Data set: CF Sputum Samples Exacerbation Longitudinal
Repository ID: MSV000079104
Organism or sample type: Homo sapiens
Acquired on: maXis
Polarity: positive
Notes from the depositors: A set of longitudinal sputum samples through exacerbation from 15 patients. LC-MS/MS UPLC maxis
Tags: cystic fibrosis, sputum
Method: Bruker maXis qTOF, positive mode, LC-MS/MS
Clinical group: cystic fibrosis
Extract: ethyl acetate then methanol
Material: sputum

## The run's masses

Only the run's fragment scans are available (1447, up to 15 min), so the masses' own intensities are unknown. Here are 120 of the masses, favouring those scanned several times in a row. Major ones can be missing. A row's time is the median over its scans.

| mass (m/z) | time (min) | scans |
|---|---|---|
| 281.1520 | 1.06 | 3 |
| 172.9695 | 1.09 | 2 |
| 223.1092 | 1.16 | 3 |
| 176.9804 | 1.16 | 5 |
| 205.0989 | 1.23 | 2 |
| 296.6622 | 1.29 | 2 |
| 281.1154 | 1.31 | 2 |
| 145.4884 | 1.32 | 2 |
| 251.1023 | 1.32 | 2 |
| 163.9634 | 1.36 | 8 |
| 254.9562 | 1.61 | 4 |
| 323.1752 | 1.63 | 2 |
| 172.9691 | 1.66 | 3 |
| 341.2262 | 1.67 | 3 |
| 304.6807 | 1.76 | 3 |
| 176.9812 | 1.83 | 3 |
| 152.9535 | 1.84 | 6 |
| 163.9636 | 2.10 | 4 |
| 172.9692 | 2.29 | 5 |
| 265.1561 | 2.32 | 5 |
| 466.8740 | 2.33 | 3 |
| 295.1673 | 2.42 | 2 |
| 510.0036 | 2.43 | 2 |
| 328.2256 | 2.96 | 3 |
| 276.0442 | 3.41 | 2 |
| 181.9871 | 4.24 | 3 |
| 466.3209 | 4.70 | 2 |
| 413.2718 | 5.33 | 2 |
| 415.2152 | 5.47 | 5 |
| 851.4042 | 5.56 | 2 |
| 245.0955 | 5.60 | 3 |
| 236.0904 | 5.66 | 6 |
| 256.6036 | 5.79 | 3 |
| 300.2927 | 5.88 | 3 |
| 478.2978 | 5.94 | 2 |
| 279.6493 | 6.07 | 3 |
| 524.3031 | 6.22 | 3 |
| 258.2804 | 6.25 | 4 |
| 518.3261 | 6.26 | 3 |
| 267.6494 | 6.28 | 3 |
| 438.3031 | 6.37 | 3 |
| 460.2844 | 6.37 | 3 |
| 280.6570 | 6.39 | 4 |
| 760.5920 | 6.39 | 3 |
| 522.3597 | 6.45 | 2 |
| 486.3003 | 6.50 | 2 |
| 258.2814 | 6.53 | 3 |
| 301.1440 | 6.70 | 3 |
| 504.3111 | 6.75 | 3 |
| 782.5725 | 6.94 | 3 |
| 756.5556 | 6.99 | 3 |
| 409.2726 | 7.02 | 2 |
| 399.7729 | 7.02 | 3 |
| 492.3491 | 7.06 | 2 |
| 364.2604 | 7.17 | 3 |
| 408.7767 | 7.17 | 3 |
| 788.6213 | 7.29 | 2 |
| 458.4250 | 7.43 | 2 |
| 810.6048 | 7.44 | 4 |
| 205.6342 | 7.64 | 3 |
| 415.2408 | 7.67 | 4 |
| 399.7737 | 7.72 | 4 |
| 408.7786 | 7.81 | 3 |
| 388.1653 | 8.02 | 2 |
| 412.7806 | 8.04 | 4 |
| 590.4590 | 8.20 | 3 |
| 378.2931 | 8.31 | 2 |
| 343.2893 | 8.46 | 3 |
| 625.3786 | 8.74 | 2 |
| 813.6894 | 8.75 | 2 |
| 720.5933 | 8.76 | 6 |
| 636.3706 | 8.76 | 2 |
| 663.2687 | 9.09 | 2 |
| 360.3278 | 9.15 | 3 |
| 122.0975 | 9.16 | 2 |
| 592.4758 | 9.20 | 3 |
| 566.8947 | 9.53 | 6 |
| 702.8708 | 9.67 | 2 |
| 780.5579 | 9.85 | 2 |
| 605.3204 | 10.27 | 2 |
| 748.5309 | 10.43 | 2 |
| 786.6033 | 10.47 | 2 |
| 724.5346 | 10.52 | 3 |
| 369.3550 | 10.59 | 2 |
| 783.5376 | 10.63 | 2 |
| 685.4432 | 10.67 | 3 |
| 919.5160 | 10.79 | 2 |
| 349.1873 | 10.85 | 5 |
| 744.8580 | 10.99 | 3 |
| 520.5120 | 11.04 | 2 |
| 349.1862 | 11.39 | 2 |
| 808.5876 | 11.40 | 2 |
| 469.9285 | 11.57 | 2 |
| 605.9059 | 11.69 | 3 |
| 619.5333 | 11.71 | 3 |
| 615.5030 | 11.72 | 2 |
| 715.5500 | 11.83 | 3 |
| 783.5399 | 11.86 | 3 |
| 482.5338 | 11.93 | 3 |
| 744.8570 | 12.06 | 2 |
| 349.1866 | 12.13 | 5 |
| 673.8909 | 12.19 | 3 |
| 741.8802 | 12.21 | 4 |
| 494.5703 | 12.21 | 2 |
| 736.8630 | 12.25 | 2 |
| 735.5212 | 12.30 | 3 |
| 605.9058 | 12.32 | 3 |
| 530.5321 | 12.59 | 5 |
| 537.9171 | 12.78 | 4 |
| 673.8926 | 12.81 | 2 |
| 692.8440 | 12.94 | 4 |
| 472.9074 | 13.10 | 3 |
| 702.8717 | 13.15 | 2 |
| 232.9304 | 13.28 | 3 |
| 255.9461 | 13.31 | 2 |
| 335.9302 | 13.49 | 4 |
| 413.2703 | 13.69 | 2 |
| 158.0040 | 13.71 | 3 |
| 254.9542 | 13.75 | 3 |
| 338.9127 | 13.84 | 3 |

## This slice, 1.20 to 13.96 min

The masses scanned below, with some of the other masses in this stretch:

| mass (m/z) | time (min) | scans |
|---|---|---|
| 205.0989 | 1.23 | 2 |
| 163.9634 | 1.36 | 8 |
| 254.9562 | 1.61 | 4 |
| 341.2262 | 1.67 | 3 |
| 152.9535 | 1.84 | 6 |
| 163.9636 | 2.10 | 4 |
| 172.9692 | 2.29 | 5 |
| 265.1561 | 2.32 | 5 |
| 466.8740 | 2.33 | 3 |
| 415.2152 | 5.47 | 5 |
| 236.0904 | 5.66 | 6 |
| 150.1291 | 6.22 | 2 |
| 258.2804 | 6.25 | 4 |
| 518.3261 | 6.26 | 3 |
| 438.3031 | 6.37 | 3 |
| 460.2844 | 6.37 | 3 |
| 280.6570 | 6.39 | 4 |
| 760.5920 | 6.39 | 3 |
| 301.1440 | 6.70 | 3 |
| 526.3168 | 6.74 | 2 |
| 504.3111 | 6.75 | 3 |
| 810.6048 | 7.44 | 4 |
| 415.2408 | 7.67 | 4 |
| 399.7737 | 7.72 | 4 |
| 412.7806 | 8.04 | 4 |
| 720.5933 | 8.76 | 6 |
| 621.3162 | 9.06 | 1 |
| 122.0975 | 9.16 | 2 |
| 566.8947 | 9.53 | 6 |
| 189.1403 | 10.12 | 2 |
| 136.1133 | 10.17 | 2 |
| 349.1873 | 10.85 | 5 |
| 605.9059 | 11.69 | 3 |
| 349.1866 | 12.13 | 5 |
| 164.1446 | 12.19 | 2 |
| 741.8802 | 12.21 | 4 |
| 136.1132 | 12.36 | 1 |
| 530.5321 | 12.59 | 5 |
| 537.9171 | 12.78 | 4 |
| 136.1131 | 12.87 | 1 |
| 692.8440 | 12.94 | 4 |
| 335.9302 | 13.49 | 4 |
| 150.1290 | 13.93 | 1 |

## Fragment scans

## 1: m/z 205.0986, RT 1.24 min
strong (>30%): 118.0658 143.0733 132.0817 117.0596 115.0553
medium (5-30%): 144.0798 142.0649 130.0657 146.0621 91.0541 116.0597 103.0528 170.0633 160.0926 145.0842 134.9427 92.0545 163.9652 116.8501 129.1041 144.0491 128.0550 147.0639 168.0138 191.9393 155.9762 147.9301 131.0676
Ion C11H13N2O2+, likely [M+H]+ of C11H12N2O2; structure open.

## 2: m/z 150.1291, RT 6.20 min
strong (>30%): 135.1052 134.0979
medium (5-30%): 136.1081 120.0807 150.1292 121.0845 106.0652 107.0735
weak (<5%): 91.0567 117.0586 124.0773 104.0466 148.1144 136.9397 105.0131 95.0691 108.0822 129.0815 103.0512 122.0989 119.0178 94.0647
Composition C10H16N+; not identified further.

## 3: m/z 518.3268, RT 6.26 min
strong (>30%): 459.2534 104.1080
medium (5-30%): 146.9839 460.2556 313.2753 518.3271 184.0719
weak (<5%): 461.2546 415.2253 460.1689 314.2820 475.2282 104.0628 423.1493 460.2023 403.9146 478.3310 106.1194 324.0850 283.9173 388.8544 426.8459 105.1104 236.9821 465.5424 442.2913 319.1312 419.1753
Lipid LPC 16:0 (C24H50NO7P, [M+Na]+); chains and positions are not fixed.

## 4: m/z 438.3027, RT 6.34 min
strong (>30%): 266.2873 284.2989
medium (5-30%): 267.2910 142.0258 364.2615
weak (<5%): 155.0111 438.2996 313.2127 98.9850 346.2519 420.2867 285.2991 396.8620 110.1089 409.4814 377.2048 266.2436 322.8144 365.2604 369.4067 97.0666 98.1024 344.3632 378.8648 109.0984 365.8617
Ion C21H45NO6P+, likely [M+H]+ of C21H44NO6P; structure open. Class: Glycerophospholipids.

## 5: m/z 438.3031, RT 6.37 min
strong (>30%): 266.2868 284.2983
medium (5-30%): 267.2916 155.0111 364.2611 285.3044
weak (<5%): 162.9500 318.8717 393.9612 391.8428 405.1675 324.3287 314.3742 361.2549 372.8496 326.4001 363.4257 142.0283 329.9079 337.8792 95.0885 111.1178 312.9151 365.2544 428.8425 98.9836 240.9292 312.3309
Ion C21H45NO6P+, likely [M+H]+ of C21H44NO6P; structure open.

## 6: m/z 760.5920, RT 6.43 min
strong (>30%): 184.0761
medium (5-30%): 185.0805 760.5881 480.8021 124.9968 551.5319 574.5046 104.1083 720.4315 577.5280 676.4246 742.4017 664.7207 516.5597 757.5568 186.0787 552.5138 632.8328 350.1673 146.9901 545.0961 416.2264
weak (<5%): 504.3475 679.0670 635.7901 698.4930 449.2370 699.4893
Lipid PC 34:1 (C42H82NO8P, [M+H]+); chains and positions are not fixed.

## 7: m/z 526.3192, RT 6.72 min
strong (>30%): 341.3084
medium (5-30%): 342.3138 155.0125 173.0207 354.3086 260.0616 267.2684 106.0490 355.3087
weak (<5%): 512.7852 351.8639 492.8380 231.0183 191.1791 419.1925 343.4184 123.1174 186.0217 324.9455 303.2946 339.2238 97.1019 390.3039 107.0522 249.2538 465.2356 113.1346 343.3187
Composition C24H49NO9P+; not identified further.

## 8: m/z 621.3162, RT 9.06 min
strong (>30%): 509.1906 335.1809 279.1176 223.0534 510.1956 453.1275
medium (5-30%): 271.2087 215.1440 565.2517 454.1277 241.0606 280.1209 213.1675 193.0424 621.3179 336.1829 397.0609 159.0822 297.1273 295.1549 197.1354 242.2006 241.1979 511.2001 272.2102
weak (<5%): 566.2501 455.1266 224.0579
Ion C33H51O7P2+, likely [M+H]+ of C33H50O7P2; structure open.

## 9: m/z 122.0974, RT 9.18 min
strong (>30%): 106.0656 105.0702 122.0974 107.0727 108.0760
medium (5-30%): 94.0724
Ion C8H12N+, likely [M+H]+ of C8H11N; structure open.
Structure candidates for C8H11N [M+H]+, most likely first: N,N-Dimethylaniline, CN(C)c1ccccc1 (0.19); other (0.81)

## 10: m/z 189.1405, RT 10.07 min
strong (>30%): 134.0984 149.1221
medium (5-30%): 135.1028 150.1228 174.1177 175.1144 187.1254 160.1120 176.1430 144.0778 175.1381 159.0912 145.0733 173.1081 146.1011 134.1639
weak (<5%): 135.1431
Composition C12H17N2+; not identified further.

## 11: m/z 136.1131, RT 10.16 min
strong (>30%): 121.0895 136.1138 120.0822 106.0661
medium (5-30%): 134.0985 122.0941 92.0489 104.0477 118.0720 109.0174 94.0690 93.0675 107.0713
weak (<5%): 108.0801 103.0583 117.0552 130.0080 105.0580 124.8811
Composition C9H14N+; not identified further.

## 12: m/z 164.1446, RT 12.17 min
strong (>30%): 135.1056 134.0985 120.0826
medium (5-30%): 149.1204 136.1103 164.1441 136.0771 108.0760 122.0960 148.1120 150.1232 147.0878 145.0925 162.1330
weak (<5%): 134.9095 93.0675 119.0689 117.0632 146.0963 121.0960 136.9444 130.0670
Ion C11H18N+, likely [M+H]+ of C11H17N; structure open. Class: Pyridines and derivatives.

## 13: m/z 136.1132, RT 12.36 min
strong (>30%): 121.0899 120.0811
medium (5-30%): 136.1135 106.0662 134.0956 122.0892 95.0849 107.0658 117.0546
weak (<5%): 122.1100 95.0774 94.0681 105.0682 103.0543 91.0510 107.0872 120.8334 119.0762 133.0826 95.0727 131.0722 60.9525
Composition C9H14N+; not identified further.

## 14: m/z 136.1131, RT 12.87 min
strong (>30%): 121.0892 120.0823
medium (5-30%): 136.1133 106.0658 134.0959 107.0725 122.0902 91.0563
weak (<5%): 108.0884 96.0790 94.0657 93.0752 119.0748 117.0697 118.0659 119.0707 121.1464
Composition C9H14N+; not identified further. Class: Pyridines and derivatives.

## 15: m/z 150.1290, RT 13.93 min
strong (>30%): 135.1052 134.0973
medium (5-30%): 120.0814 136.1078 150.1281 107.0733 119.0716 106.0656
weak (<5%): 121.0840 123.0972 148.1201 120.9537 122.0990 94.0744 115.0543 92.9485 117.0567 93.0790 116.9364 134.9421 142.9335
Composition C10H16N+; not identified further. Class: Pyridines and derivatives.

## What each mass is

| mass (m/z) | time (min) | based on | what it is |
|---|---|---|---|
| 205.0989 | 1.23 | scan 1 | probably C11H12N2O2 [M+H]+ |
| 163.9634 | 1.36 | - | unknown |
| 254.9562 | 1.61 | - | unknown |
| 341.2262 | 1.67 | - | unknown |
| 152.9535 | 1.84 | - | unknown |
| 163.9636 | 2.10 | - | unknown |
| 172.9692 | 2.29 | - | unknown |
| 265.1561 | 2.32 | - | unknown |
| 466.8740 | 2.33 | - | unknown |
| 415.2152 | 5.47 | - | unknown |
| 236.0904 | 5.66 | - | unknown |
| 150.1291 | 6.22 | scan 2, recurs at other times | C10H16N+ (perhaps background, or a peak's tail) |
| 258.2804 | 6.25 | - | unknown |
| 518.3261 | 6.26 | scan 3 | LPC 16:0, C24H50NO7P [M+Na]+ |
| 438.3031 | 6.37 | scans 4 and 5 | probably C21H44NO6P [M+H]+ |
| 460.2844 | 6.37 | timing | probably [M+Na]+ of the molecule that gives 438.3031 (C21H44NO6P) |
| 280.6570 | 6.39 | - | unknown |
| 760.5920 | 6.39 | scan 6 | PC 34:1, C42H82NO8P [M+H]+ |
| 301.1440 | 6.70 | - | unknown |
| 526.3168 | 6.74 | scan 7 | C24H49NO9P+ |
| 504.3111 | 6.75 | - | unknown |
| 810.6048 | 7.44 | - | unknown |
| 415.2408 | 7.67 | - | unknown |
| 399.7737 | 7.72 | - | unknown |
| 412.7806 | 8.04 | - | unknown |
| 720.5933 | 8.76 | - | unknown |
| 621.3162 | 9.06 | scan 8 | probably C33H50O7P2 [M+H]+ |
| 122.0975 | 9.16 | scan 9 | probably C8H11N [M+H]+ |
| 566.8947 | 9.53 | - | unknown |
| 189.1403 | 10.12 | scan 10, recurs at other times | C12H17N2+ (perhaps background, or a peak's tail) |
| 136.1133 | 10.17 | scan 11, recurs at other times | C9H14N+ (perhaps background, or a peak's tail) |
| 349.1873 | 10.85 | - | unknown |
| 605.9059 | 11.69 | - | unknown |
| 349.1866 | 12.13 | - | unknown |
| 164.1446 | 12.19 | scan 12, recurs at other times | probably C11H17N [M+H]+ (perhaps background, or a peak's tail) |
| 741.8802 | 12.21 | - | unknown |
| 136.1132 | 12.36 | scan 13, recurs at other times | C9H14N+ (perhaps background, or a peak's tail) |
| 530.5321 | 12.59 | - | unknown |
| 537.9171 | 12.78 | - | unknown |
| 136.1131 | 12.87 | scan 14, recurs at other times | C9H14N+ (perhaps background, or a peak's tail) |
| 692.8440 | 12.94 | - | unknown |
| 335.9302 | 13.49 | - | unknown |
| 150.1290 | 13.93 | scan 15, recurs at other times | C10H16N+ (perhaps background, or a peak's tail) |

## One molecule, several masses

- At 6.37 min, 2 masses probably come from one molecule, C21H44NO6P: 438.3031 [M+H]+ and 460.2844 [M+Na]+.